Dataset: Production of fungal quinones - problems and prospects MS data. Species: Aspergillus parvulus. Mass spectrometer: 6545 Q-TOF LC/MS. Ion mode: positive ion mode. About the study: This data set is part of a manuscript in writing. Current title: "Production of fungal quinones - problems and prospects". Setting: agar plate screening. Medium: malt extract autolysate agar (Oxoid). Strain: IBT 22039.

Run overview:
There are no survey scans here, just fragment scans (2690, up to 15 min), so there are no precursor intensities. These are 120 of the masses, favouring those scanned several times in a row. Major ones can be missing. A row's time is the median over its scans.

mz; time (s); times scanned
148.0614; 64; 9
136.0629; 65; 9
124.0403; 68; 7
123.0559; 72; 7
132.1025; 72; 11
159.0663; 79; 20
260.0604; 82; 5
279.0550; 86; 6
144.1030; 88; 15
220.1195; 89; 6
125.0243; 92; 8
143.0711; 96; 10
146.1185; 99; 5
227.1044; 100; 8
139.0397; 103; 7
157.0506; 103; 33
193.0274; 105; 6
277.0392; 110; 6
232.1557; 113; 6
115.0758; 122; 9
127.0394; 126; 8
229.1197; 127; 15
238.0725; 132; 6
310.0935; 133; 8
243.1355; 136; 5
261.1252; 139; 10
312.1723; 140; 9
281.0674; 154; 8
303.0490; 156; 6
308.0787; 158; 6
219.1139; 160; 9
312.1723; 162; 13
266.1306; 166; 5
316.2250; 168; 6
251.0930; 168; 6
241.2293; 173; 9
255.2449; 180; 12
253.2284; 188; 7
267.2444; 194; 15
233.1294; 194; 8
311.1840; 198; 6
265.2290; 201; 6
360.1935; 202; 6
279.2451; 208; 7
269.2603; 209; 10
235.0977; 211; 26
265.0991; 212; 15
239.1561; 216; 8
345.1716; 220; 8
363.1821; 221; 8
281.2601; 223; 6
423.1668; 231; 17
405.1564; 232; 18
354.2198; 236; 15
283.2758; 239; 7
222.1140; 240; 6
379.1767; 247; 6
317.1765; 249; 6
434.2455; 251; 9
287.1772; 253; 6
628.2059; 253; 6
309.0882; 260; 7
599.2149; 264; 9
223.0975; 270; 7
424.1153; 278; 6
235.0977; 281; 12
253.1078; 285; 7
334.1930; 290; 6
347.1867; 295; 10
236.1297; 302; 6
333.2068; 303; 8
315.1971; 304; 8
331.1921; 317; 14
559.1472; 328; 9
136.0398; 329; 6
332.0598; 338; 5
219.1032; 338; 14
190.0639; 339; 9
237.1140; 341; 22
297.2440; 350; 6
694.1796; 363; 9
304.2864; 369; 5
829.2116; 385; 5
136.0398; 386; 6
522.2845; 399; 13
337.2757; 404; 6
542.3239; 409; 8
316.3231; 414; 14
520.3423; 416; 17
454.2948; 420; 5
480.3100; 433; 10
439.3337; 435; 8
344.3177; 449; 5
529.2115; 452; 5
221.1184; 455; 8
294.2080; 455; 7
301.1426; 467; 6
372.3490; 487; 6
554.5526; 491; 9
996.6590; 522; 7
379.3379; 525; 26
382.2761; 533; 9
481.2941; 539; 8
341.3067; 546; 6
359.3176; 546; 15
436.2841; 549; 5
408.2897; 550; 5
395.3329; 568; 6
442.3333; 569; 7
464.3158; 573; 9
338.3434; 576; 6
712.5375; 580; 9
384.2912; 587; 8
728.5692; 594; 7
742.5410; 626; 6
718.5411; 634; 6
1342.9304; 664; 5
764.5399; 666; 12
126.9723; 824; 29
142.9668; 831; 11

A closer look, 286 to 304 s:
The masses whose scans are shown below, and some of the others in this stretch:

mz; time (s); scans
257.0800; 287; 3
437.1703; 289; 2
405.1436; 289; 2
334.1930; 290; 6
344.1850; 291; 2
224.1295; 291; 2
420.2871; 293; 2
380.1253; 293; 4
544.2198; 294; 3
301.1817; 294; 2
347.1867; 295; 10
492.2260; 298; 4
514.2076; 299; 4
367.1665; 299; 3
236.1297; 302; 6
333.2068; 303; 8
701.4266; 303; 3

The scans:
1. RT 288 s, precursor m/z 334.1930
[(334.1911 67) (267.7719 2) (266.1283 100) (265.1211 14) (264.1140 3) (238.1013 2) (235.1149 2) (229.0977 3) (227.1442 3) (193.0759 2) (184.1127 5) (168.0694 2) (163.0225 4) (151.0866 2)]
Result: Tentative formulas, best first: C19H29NO2P+ 0.11.

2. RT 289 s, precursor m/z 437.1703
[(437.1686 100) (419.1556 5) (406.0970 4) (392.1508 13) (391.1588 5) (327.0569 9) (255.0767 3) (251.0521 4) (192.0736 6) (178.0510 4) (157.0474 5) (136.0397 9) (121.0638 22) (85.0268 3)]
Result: Mass differences fit H2O to 419.1556, CH2O2 to 391.1588.

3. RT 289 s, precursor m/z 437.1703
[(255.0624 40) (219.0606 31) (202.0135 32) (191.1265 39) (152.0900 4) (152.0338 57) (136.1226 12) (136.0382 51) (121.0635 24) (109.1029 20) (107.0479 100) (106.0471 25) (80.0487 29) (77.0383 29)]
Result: Low-mass fragments fit 80.0487 C5H6N+, 77.0383 C6H5+. Tentative formulas, best first: C19H25N4O8+ 0.11.

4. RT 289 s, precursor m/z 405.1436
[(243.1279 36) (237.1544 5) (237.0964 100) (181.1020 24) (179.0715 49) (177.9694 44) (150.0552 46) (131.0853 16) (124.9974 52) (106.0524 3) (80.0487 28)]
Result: Low-mass fragments fit 131.0853 C10H11+, 80.0487 C5H6N+.

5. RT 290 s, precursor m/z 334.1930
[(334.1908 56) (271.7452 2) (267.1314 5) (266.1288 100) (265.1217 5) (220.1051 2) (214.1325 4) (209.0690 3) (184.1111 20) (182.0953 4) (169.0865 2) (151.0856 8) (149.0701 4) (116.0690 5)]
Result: Ion C21H24N3O+, likely [M+H]+ of C21H23N3O; structure open.
Peaks: 149.0701: C8H9N2O+; 151.0856: C8H11N2O+; 182.0953: C13H12N+; 184.1111: C13H14N+; 214.1325: C13H16N3+; 266.1288: C16H16N3O+ loss of C5H8; 334.1908: C21H24N3O+ precursor

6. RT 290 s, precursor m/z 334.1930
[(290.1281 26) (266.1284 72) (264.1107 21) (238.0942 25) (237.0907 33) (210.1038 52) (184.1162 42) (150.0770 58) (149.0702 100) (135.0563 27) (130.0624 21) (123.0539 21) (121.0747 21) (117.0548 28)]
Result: Ion C21H24N3O+, likely [M+H]+ of C21H23N3O; structure open. This scan alone may not settle the call.
Peaks: 121.0747: C7H9N2+; 123.0539: C6H7N2O+; 149.0702: C8H9N2O+; 150.0770: C8H10N2O+•; 210.1038: C15H14O+•; 264.1107: C16H14N3O+ loss of C5H10; 266.1284: C16H16N3O+ loss of C5H8; 290.1281: C18H16N3O+ loss of C3H8

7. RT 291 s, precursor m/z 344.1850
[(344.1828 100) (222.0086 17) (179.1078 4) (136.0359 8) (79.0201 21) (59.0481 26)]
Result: Best ion formula, uncertain: C18H27NNaO4+.

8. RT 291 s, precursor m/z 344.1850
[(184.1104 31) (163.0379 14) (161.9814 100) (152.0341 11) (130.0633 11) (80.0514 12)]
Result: Best ion formula, uncertain: C18H27NNaO4+. Much of the strong signal is not assigned to this ion.

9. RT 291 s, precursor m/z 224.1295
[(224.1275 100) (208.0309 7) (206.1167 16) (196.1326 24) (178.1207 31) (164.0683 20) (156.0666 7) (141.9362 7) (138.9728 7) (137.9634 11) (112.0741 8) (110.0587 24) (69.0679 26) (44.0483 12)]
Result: The ion is C12H18NO3+.
Peaks: 44.0483: C2H6N+; 110.0587: C6H8NO+; 112.0741: C6H10NO+; 178.1207: C11H16NO+ loss of CH2O2; 196.1326: C11H18NO2+ loss of CO; 206.1167: C12H16NO2+ loss of H2O; 224.1275: C12H18NO3+ precursor

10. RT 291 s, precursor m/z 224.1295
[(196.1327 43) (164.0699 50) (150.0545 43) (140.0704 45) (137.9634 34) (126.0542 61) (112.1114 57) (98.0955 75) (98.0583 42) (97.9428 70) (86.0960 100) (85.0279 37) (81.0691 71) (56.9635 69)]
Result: The ion is C12H18NO3+.
Peaks: 81.0691: C6H9+; 85.0279: C4H5O2+; 86.0960: C5H12N+; 98.0955: C6H12N+; 112.1114: C7H14N+; 126.0542: C6H8NO2+ loss of C6H10O; 140.0704: C7H10NO2+ loss of C5H8O; 150.0545: C8H8NO2+ loss of C4H10O; 164.0699: C9H10NO2+ loss of C3H8O; 196.1327: C11H18NO2+ loss of CO

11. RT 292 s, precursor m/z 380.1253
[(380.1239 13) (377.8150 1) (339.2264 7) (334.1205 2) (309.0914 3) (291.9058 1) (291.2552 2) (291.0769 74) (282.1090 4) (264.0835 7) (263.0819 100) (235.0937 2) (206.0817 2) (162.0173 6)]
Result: Tentative formulas, best first: C18H17F3N3O3+ 0.24; C16H24NNaO6P+ 0.09.

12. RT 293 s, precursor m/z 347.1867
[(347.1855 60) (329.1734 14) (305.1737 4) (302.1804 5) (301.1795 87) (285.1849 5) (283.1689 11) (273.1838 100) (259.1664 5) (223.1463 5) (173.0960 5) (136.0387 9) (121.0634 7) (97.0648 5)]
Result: Ion C20H27O5+, likely [M+H]+ of C20H26O5; structure open.
Peaks: 97.0648: C6H9O+; 121.0634: C8H9O+; 173.0960: C12H13O+; 223.1463: C17H19+; 259.1664: C17H23O2+ loss of C3H4O3; 273.1838: C18H25O2+ loss of C2H2O3; 283.1689: C19H23O2+ loss of CH2O2 + H2O; 285.1849: C19H25O2+ loss of CH2O3; 301.1795: C19H25O3+ loss of CH2O2; 329.1734: C20H25O4+ loss of H2O; 347.1855: C20H27O5+ precursor

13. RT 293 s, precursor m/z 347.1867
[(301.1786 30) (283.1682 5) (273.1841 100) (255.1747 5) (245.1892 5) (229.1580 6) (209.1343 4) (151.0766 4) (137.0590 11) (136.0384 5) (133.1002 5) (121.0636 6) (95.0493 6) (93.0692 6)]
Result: The ion is C20H27O5+.
Peaks: 93.0692: C7H9+; 95.0493: C6H7O+; 121.0636: C8H9O+; 133.1002: C10H13+; 137.0590: C8H9O2+; 229.1580: C16H21O+; 245.1892: C17H25O+; 273.1841: C18H25O2+ loss of C2H2O3; 283.1682: C19H23O2+ loss of CH2O2 + H2O; 301.1786: C19H25O3+ loss of CH2O2

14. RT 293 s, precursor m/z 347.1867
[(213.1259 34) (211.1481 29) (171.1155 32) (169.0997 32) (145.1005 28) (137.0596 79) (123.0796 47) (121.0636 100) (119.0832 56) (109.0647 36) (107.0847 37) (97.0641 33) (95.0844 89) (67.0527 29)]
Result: Ion C20H27O5+, likely [M+H]+ of C20H26O5; structure open.
Peaks: 95.0844: C7H11+; 97.0641: C6H9O+; 107.0847: C8H11+; 109.0647: C7H9O+; 121.0636: C8H9O+; 123.0796: C8H11O+; 137.0596: C8H9O2+; 145.1005: C11H13+; 169.0997: C13H13+; 171.1155: C13H15+; 211.1481: C16H19+; 213.1259: C15H17O+

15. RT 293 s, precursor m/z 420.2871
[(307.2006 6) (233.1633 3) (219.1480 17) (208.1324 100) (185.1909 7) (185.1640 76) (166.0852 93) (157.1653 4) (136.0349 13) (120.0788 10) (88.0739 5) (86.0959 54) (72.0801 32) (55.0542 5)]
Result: Low-mass fragments fit 86.0959 C5H12N+, 72.0801 C4H10N+, 55.0542 C4H7+. Often a marker: 86.0959 (leucine or isoleucine immonium); isomers are possible. Tentative formulas, best first: C23H38N3O4+ 0.12.

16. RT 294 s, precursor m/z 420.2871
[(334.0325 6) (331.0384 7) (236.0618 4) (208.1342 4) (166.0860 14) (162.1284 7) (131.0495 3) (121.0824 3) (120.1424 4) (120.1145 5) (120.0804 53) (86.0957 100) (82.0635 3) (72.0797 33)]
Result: Best ion formula, uncertain: C23H38N3O4+.
Peaks: 72.0797: C4H10N+; 86.0957: C5H12N+; 120.0804: C8H10N+; 166.0860: C9H12NO2+

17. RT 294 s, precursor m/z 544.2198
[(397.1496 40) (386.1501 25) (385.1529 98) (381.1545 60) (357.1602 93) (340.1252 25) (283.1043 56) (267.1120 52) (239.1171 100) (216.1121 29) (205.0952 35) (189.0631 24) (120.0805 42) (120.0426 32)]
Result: Low-mass fragments fit 120.0805 C8H10N+. Often a marker: 120.0805 (phenylalanine immonium); isomers are possible.

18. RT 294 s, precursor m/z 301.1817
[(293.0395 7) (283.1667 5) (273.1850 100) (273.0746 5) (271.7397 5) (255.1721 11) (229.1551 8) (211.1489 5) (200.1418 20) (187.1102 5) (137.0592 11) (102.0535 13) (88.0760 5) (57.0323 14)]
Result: The ion is C19H25O3+. This scan alone may not settle the call.

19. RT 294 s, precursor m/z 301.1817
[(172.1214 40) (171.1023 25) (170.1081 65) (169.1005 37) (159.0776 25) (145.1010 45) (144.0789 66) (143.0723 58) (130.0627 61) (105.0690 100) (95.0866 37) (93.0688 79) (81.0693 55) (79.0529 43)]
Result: Ion C19H25O3+, likely [M+H]+ of C19H24O3; structure open.

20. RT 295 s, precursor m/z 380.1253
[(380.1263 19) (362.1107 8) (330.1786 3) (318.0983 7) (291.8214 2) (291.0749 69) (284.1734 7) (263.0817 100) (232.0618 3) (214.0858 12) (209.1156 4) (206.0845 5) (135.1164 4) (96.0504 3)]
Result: Ion C20H18N3O5+, likely [M+H]+ of C20H17N3O5; structure open.

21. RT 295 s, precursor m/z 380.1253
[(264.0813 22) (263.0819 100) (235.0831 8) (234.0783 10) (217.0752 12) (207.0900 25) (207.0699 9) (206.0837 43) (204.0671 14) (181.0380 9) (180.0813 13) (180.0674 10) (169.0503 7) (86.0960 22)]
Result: Best ion formula, uncertain: C20H18N3O5+.

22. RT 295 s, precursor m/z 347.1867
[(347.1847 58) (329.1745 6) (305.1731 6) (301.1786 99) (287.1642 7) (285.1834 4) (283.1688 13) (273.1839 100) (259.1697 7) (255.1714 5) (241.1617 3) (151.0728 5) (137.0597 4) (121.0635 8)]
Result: Ion C20H27O5+, likely [M+H]+ of C20H26O5; structure open.
Peaks: 121.0635: C8H9O+; 137.0597: C8H9O2+; 255.1714: C18H23O+ loss of C2H4O4; 273.1839: C18H25O2+ loss of C2H2O3; 283.1688: C19H23O2+ loss of CH2O2 + H2O; 285.1834: C19H25O2+ loss of CH2O3; 287.1642: C18H23O3+ loss of C2H4O2; 301.1786: C19H25O3+ loss of CH2O2; 305.1731: C18H25O4+ loss of C2H2O; 329.1745: C20H25O4+ loss of H2O; 347.1847: C20H27O5+ precursor

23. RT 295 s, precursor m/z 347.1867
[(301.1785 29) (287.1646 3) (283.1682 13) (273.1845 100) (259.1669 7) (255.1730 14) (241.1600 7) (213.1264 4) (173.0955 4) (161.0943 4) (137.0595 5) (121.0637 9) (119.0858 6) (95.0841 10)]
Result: Ion C20H27O5+, likely [M+H]+ of C20H26O5; structure open.
Peaks: 95.0841: C7H11+; 119.0858: C9H11+; 121.0637: C8H9O+; 137.0595: C8H9O2+; 173.0955: C12H13O+; 213.1264: C15H17O+; 255.1730: C18H23O+ loss of C2H4O4; 259.1669: C17H23O2+ loss of C3H4O3; 273.1845: C18H25O2+ loss of C2H2O3; 283.1682: C19H23O2+ loss of CH2O2 + H2O; 301.1785: C19H25O3+ loss of CH2O2

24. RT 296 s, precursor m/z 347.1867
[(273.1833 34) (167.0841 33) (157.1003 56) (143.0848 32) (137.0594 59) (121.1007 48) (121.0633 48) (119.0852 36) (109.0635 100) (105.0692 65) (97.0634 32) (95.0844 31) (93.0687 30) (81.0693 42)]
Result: Ion C20H27O5+, likely [M+H]+ of C20H26O5; structure open.
Peaks: 81.0693: C6H9+; 93.0687: C7H9+; 95.0844: C7H11+; 97.0634: C6H9O+; 105.0692: C8H9+; 109.0635: C7H9O+; 119.0852: C9H11+; 121.0633: C8H9O+; 121.1007: C9H13+; 137.0594: C8H9O2+; 143.0848: C11H11+; 157.1003: C12H13+; 167.0841: C13H11+; 273.1833: C18H25O2+ loss of C2H2O3

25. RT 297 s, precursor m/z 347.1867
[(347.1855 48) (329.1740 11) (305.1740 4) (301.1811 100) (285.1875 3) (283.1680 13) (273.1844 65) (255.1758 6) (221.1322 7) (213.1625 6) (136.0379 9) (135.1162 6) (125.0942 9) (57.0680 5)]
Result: Ion C20H27O5+, likely [M+H]+ of C20H26O5; structure open.

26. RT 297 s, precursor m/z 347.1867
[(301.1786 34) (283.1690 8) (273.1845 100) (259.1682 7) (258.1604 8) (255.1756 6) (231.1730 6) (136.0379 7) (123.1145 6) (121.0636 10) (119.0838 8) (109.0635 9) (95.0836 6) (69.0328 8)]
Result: Ion C20H27O5+, likely [M+H]+ of C20H26O5; structure open.
Peaks: 69.0328: C4H5O+; 109.0635: C7H9O+; 119.0838: C9H11+; 121.0636: C8H9O+; 231.1730: C16H23O+; 259.1682: C17H23O2+ loss of C3H4O3; 273.1845: C18H25O2+ loss of C2H2O3; 283.1690: C19H23O2+ loss of CH2O2 + H2O; 301.1786: C19H25O3+ loss of CH2O2

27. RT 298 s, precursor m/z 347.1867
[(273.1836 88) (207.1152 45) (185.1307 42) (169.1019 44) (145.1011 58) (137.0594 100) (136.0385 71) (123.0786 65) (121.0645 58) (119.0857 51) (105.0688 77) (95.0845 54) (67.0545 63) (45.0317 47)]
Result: Ion C20H27O5+, likely [M+H]+ of C20H26O5; structure open.
Peaks: 67.0545: C5H7+; 95.0845: C7H11+; 105.0688: C8H9+; 119.0857: C9H11+; 121.0645: C8H9O+; 123.0786: C8H11O+; 137.0594: C8H9O2+; 145.1011: C11H13+; 185.1307: C14H17+; 273.1836: C18H25O2+ loss of C2H2O3

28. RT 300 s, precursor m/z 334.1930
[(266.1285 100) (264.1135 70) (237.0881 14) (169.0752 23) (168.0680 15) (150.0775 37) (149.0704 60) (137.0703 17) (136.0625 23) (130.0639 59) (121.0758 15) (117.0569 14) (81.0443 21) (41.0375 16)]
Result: Best ion formula, uncertain: C21H24N3O+. This scan alone may not settle the call.
Peaks: 41.0375: C3H5+; 81.0443: C4H5N2+; 117.0569: C8H7N+•; 121.0758: C7H9N2+; 130.0639: C9H8N+; 136.0625: C7H8N2O+•; 137.0703: C7H9N2O+; 149.0704: C8H9N2O+; 150.0775: C8H10N2O+•; 168.0680: C11H8N2+•; 169.0752: C11H9N2+; 237.0881: C14H11N3O+•; 266.1285: C16H16N3O+ loss of C5H8

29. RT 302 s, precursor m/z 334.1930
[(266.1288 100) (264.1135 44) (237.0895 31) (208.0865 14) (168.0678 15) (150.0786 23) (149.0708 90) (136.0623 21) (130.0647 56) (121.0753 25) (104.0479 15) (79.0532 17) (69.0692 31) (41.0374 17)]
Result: Best ion formula, uncertain: C21H24N3O+. This scan alone may not settle the call.
Peaks: 41.0374: C3H5+; 69.0692: C5H9+; 79.0532: C6H7+; 104.0479: C7H6N+; 121.0753: C7H9N2+; 130.0647: C9H8N+; 136.0623: C7H8N2O+•; 149.0708: C8H9N2O+; 150.0786: C8H10N2O+•; 168.0678: C11H8N2+•; 208.0865: C13H10N3+; 237.0895: C14H11N3O+•; 266.1288: C16H16N3O+ loss of C5H8

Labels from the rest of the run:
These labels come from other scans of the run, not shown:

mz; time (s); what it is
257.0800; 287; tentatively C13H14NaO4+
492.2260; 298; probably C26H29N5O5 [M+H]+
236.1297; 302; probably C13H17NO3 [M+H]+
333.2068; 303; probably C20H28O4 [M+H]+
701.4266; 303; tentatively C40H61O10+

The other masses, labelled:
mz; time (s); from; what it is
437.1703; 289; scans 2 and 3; unassigned
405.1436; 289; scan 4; unassigned
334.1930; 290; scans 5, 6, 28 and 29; probably C21H23N3O [M+H]+
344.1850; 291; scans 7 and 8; tentatively C18H27NNaO4+
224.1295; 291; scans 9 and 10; C12H18NO3+
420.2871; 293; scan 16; tentatively C23H38N3O4+
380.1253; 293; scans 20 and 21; probably C20H17N3O5 [M+H]+
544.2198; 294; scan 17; unassigned
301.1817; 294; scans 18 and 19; probably C19H24O3 [M+H]+
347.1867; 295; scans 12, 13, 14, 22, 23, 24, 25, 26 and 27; probably C20H26O5 [M+H]+
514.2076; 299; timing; probably [M+Na]+ of the molecule that gives 492.2260 (C26H29N5O5)
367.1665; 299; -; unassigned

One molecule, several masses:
- At 298 s, 2 masses probably come from one molecule, C26H29N5O5: 492.2260 [M+H]+ and 514.2076 [M+Na]+.